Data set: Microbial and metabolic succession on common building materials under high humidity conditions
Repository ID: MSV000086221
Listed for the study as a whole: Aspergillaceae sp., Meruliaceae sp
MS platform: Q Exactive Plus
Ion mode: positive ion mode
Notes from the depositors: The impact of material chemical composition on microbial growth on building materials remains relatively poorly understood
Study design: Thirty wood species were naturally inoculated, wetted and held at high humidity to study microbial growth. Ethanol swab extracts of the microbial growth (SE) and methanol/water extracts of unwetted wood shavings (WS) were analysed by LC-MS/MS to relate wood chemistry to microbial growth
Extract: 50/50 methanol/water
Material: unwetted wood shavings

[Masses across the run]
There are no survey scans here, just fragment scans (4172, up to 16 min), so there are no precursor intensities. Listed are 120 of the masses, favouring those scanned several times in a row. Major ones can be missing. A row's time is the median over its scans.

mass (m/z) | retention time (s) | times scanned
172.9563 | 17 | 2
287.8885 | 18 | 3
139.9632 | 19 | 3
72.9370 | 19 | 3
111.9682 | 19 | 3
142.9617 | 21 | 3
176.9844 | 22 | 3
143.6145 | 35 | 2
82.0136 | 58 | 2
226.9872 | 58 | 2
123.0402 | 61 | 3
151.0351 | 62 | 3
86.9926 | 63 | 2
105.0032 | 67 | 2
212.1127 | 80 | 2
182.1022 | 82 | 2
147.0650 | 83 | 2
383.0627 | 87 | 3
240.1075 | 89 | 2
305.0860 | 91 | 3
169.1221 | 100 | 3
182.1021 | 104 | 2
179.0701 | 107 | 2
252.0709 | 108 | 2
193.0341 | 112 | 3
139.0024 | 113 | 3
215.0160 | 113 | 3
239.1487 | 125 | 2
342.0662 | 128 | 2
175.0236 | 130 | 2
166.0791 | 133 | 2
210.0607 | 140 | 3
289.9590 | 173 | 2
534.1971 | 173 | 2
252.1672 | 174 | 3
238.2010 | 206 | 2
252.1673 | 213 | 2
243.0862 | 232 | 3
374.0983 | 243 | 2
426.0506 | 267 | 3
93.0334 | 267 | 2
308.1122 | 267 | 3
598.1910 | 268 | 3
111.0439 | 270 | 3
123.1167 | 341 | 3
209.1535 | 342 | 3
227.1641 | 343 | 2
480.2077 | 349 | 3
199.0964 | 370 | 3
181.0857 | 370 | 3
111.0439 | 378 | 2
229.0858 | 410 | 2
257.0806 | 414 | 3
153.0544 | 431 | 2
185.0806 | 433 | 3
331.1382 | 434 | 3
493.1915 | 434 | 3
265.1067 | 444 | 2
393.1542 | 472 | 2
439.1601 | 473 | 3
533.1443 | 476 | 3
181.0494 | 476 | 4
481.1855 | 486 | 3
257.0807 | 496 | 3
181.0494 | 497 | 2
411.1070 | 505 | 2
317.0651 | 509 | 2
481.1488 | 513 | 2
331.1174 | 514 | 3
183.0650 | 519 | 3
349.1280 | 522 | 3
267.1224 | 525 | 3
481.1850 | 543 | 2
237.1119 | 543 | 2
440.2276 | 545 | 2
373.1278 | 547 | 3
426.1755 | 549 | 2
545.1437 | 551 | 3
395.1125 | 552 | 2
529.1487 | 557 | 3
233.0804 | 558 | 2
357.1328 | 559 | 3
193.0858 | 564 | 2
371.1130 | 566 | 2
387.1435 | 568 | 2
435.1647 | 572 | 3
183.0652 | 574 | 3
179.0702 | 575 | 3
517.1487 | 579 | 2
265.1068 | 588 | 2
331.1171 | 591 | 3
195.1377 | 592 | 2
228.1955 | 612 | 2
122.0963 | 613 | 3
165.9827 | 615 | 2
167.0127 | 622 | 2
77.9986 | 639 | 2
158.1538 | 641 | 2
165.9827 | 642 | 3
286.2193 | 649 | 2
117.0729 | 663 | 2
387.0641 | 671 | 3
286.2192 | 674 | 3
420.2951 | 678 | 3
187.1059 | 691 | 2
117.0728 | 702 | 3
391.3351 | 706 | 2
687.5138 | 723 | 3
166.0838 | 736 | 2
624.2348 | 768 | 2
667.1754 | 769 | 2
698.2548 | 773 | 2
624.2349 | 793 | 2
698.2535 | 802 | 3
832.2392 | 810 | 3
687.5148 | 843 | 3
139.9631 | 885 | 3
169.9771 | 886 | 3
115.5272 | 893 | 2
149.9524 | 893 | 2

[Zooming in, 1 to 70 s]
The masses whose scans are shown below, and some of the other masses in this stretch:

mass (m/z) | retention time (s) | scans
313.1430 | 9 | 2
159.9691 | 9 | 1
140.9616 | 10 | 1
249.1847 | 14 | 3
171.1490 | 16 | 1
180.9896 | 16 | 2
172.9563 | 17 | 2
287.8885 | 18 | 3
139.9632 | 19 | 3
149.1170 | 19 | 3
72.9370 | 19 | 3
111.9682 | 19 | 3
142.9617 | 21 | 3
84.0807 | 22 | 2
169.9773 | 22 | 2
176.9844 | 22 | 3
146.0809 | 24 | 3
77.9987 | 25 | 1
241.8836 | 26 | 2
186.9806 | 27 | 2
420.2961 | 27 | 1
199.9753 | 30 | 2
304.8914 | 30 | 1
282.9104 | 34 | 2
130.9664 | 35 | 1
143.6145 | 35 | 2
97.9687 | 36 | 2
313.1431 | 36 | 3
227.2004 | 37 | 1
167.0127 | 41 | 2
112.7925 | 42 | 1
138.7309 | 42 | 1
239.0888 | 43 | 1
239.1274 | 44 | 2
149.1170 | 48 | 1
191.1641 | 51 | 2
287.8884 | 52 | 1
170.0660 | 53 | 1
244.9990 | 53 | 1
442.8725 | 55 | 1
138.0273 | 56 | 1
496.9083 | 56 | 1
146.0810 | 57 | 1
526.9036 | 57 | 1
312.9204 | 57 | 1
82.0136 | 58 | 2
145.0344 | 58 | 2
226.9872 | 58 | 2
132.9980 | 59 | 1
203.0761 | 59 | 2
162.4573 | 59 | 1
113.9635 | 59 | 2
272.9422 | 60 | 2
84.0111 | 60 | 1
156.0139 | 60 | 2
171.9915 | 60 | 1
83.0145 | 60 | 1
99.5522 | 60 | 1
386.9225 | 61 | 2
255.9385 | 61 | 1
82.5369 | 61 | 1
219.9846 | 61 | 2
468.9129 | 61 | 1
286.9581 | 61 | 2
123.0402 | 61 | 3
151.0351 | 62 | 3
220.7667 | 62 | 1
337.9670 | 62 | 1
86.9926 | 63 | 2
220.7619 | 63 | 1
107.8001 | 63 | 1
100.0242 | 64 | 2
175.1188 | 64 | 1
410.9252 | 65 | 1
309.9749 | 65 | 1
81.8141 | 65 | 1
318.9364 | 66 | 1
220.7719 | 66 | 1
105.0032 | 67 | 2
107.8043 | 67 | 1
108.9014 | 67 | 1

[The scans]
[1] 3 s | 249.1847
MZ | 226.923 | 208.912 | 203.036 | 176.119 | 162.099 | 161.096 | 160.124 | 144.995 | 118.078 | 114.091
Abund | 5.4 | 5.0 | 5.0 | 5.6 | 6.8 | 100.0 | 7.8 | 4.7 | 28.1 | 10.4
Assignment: Composition C16H25O2+; not identified further. Possibly formed in the source.
Peak assignments: 118.078: C9H10+• | 161.096: C11H13O+

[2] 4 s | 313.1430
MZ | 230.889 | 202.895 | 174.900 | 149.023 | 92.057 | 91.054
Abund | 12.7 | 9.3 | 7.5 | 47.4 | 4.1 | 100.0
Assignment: Benzyl butyl phthalate, CCCCOC(=O)c1ccccc1C(=O)OCc1ccccc1 or a close isomer (C19H20O4, [M+H]+). Likely class: Benzene and substituted derivatives.
Peak assignments: 91.054: C7H7+ | 149.023: C8H5O3+
Chance of each structure for C19H20O4 [M+H]+: Benzyl butyl phthalate, CCCCOC(=O)c1ccccc1C(=O)OCc1ccccc1: 47% | not listed: 53%

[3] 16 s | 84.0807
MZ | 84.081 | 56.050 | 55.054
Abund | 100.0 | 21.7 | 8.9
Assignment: Composition C5H10N+; not identified further.
Peak assignments: 55.054: C4H7+ | 56.050: C3H6N+ | 84.081: C5H10N+ precursor

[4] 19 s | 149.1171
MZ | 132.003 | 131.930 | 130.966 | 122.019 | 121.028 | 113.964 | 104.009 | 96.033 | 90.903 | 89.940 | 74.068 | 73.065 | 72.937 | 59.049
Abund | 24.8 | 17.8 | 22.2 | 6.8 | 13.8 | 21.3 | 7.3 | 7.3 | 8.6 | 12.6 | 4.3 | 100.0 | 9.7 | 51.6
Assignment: Ion C7H17O3+, likely [M+H]+ of C7H16O3; structure open. Likely class: Organooxygen compounds.
Peak assignments: 59.049: C3H7O+ | 73.065: C4H9O+

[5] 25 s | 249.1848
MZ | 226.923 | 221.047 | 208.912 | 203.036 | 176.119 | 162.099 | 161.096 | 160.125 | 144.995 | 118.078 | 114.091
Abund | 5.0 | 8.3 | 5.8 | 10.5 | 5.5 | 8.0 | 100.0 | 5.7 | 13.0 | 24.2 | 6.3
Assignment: Composition C16H25O2+; not identified further. Likely class: Organooxygen compounds. Possibly formed in the source.
Peak assignments: 118.078: C9H10+• | 161.096: C11H13O+

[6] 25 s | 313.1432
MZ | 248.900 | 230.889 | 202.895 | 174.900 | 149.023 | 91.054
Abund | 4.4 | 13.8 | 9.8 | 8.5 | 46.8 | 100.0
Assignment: Benzyl butyl phthalate, CCCCOC(=O)c1ccccc1C(=O)OCc1ccccc1 or a close isomer (C19H20O4, [M+H]+). Likely class: Benzene and substituted derivatives.
Peak assignments: 91.054: C7H7+ | 149.023: C8H5O3+
Chance of each structure for C19H20O4 [M+H]+: Benzyl butyl phthalate, CCCCOC(=O)c1ccccc1C(=O)OCc1ccccc1: 47% | not listed: 53%

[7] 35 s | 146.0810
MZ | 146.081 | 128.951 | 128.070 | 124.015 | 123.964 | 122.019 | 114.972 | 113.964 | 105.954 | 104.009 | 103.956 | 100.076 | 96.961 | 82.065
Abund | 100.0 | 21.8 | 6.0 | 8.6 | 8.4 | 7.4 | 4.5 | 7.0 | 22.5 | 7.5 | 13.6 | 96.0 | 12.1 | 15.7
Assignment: Ion C6H12NO3+, likely [M+H]+ of C6H11NO3; structure open. Likely class: Carboxylic acids and derivatives.
Peak assignments: 82.065: C5H8N+ | 100.076: C5H10NO+ | 128.070: C6H10NO2+ | 146.081: C6H12NO3+ precursor

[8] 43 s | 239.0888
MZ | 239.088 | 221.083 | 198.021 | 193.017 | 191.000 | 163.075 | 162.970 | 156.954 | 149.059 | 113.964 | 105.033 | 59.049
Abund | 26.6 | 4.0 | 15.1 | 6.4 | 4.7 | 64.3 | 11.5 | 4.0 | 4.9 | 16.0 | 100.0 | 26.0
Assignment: Composition C10H16NaO5+; not identified further. Another ion of the same compound would help confirm this.
Peak assignments: 59.049: C3H7O+ | 105.033: C7H5O+ | 149.059: C9H9O2+ | 163.075: C10H11O2+ | 239.088: C10H16NaO5+ precursor

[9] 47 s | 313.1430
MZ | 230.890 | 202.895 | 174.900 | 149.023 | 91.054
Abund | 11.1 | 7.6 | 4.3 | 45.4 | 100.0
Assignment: Benzyl butyl phthalate, CCCCOC(=O)c1ccccc1C(=O)OCc1ccccc1 or a close isomer (C19H20O4, [M+H]+). Likely class: Benzene and substituted derivatives.
Peak assignments: 91.054: C7H7+ | 149.023: C8H5O3+
Chance of each structure for C19H20O4 [M+H]+: Benzyl butyl phthalate, CCCCOC(=O)c1ccccc1C(=O)OCc1ccccc1: 47% | not listed: 53%

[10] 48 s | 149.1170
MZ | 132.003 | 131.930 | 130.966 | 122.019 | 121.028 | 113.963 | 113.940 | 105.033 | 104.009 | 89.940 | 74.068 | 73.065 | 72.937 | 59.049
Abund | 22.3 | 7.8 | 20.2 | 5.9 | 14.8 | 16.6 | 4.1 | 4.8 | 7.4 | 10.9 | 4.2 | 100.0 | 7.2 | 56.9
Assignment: Ion C7H17O3+, likely [M+H]+ of C7H16O3; structure open. Likely class: Organooxygen compounds.
Peak assignments: 59.049: C3H7O+ | 73.065: C4H9O+

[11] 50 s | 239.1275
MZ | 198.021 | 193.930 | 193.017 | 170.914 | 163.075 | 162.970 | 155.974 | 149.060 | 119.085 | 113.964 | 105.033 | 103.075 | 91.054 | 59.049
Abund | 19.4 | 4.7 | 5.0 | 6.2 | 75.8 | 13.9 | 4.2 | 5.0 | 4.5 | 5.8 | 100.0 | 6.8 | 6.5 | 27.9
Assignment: Ion C13H19O4+, likely [M+H]+ of C13H18O4; structure open.
Peak assignments: 59.049: C3H7O+ | 91.054: C7H7+ | 103.075: C5H11O2+ | 105.033: C7H5O+ | 119.085: C9H11+ | 149.060: C9H9O2+ | 163.075: C10H11O2+
Chance of each structure for C13H18O4 [M+H]+: 2-[2-(2-methoxyethoxy)ethoxy]-1-phenylethanone, COCCOCCOCC(=O)c1ccccc1: 14% | 1-(2-hydroxypropoxy)propan-2-yl benzoate, CC(O)COCC(C)OC(=O)c1ccccc1: 9% | not listed: 77%

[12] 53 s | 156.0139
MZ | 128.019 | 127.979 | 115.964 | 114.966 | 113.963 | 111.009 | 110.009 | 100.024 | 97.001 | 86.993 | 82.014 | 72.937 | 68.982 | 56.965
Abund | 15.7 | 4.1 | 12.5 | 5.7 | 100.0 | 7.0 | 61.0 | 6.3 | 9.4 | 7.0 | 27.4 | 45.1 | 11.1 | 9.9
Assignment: Mass differences fit CO to 128.019, CH2O2 to 110.009, C2H2O3 to 82.014. No confident formula. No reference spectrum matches.

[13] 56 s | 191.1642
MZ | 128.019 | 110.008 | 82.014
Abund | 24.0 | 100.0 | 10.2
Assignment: Composition C10H23O3+; not identified further. A better scan would help confirm this. Much of the strong signal is not assigned to this ion.

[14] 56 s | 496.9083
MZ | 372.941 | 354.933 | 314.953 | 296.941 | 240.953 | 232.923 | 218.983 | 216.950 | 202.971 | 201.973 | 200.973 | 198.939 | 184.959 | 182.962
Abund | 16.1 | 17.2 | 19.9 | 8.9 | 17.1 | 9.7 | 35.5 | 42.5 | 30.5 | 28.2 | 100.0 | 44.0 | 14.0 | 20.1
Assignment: Likely inorganic or metal-containing ion.

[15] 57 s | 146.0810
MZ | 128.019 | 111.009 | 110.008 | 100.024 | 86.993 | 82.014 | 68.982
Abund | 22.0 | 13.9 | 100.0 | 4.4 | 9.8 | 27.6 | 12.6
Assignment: Tentative composition C6H12NO3+. Much of the strong signal is not assigned to this ion.

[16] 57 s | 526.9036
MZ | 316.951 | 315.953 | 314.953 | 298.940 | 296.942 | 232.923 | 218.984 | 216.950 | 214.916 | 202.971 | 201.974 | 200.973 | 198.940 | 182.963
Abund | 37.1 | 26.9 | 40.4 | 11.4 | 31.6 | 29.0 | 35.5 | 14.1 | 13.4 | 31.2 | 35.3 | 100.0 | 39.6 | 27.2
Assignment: Likely inorganic or metal-containing ion.

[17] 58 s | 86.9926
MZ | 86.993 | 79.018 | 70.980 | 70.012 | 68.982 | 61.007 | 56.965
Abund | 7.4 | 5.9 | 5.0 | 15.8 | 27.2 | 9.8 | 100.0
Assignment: Mass differences fit H2O to 68.982. No confident formula. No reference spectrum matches.

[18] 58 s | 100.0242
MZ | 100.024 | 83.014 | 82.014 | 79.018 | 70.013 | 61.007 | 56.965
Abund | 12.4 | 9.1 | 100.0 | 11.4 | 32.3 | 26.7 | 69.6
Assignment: Mass differences fit H2O to 82.014, CH2O to 70.013. No confident formula. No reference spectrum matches.

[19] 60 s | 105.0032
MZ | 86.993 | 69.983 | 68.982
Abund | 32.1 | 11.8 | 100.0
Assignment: Mass differences fit H2O to 86.993, 2 H2O to 68.982. No confident formula. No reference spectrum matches.

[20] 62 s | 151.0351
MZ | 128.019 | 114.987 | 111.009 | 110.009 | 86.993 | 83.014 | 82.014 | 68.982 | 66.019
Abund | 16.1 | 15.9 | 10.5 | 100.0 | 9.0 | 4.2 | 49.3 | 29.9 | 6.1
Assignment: Candidate ion formulas, none certain: C3H7N2O5+, score 0.20. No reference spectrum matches.

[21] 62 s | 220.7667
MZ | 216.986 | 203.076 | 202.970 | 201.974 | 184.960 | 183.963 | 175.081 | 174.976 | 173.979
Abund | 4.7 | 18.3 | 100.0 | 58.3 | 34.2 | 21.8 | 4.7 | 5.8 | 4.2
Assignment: Likely inorganic or metal-containing ion.

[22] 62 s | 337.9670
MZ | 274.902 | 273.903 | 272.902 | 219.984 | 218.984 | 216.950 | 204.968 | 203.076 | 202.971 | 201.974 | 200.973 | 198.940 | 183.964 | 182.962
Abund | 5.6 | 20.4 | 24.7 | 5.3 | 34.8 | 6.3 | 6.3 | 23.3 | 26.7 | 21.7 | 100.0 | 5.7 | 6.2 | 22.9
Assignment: Likely inorganic or metal-containing ion.

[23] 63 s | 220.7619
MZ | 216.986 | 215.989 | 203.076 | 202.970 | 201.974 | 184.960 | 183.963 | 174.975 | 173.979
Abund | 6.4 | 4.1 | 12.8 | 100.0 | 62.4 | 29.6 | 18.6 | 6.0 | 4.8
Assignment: Likely inorganic or metal-containing ion.

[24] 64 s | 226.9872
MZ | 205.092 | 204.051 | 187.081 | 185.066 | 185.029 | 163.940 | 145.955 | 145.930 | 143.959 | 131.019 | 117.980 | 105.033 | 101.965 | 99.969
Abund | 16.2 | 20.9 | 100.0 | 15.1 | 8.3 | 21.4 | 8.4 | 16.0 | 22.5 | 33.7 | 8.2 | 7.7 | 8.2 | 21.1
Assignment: Likely inorganic or metal-containing ion.

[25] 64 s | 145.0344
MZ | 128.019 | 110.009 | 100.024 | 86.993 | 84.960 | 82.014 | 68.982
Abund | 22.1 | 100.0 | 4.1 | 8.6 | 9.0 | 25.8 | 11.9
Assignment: Likely magnesium adduct ion: MgC4H9O4+.

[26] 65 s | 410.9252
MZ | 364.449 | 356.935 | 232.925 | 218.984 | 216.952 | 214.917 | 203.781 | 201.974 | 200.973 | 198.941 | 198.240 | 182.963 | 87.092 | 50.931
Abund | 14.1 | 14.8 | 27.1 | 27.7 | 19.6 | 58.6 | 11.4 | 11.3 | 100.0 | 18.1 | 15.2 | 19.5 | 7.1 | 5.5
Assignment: Likely inorganic or metal-containing ion.

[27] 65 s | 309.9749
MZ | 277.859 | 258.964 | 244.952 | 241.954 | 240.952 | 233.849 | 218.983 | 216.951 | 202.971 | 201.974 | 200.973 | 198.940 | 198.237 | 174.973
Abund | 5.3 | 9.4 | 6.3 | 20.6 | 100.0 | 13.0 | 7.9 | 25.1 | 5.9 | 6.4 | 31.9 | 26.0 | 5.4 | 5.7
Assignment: Likely inorganic or metal-containing ion.

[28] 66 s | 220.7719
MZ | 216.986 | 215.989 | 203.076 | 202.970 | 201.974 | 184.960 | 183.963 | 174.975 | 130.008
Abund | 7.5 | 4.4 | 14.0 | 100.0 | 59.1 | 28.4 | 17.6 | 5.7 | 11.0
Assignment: Likely inorganic or metal-containing ion.

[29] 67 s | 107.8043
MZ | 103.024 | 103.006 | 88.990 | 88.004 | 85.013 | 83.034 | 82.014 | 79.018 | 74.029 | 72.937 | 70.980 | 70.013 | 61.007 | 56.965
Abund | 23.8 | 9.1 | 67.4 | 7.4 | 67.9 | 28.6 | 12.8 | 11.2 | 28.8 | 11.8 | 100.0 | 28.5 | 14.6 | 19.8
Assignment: No confident formula. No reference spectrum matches.

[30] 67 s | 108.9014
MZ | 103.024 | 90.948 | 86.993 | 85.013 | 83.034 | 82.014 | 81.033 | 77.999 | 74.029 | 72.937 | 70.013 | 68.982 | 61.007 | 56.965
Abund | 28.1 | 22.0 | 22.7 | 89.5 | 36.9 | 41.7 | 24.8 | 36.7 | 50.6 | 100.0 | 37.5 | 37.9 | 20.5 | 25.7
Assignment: No confident formula. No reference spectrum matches.

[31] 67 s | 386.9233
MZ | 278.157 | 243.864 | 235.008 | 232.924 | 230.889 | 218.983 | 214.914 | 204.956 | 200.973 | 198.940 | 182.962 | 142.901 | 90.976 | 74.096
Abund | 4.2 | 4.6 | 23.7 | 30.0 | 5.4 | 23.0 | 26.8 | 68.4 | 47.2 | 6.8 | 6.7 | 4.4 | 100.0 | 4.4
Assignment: Likely inorganic or metal-containing ion.

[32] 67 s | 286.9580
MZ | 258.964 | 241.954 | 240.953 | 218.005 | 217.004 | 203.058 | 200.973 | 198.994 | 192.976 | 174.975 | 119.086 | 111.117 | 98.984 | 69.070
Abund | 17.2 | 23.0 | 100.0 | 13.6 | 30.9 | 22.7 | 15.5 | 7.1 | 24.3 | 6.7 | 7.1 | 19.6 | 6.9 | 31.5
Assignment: Mass differences fit CO to 258.964, CH2O2 to 240.953. Low-mass fragments fit 69.070 C5H9+. No confident formula. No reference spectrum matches.

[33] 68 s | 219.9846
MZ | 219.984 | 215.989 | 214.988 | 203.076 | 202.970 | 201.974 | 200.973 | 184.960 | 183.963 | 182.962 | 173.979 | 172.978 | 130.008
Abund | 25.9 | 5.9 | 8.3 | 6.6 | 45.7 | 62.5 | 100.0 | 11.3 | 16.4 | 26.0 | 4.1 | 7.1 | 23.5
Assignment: Likely inorganic or metal-containing ion.

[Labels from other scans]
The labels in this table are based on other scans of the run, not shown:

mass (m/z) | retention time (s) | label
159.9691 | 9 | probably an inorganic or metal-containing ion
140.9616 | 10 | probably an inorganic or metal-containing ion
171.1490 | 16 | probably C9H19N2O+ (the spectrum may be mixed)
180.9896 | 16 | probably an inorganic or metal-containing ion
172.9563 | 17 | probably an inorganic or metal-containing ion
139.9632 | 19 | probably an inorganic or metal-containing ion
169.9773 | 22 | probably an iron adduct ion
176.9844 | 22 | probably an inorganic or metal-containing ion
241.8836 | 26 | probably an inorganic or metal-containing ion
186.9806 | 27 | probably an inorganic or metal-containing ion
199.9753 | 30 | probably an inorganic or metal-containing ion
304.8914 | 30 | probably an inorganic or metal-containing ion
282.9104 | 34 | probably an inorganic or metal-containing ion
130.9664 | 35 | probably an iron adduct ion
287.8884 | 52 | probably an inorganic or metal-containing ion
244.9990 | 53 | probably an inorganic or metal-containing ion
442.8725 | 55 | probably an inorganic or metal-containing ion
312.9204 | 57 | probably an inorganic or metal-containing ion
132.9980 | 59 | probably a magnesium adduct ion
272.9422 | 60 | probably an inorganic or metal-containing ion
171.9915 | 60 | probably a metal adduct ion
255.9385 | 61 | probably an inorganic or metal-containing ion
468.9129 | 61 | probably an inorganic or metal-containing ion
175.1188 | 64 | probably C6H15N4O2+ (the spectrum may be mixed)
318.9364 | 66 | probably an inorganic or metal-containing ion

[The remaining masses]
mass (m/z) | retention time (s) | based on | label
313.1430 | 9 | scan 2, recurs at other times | Benzyl butyl phthalate or an isomer, C19H20O4 [M+H]+, usually a lab contaminant (perhaps background, or a peak's tail)
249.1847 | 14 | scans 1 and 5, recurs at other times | C16H25O2+ (perhaps background, or a peak's tail)
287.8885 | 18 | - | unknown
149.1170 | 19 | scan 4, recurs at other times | probably C7H16O3 [M+H]+ (perhaps background, or a peak's tail)
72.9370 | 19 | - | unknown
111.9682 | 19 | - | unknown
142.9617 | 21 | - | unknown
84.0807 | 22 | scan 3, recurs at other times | C5H10N+ (perhaps background, or a peak's tail)
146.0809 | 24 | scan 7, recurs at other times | probably C6H11NO3 [M+H]+ (perhaps background, or a peak's tail)
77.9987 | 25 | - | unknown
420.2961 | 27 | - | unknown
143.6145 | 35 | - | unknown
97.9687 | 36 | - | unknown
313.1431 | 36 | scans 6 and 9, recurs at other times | Benzyl butyl phthalate or an isomer, C19H20O4 [M+H]+, usually a lab contaminant (perhaps background, or a peak's tail)
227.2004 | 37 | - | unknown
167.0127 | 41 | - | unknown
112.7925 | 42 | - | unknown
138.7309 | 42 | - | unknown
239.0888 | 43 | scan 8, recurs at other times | probably C10H16NaO5+ (perhaps background, or a peak's tail)
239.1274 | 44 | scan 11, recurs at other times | probably C13H18O4 [M+H]+ (perhaps background, or a peak's tail)
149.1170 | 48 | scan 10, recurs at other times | probably C7H16O3 [M+H]+ (perhaps background, or a peak's tail)
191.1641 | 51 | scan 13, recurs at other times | probably C10H23O3+ (the spectrum may be mixed) (perhaps background, or a peak's tail)
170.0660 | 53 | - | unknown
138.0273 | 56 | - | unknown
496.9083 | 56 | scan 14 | probably an inorganic or metal-containing ion
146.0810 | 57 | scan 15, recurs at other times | tentatively C6H12NO3+ (the spectrum may be mixed) (perhaps background, or a peak's tail)
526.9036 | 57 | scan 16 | probably an inorganic or metal-containing ion
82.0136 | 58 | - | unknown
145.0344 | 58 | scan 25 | probably a magnesium adduct ion
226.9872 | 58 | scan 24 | probably an inorganic or metal-containing ion
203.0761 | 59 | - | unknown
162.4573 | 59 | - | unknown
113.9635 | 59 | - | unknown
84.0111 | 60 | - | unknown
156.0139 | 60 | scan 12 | unknown
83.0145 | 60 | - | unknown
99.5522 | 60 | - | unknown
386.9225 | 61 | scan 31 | probably an inorganic or metal-containing ion
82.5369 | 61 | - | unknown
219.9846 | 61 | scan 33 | probably an inorganic or metal-containing ion
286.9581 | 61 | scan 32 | unknown
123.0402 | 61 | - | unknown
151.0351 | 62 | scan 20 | unknown
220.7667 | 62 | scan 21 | probably an inorganic or metal-containing ion
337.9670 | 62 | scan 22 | probably an inorganic or metal-containing ion
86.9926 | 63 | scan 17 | unknown
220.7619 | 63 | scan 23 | probably an inorganic or metal-containing ion
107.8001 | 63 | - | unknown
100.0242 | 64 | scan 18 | unknown
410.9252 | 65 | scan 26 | probably an inorganic or metal-containing ion
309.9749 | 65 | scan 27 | probably an inorganic or metal-containing ion
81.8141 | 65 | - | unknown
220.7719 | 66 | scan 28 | probably an inorganic or metal-containing ion
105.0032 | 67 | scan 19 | unknown
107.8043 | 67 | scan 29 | unknown
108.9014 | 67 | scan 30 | unknown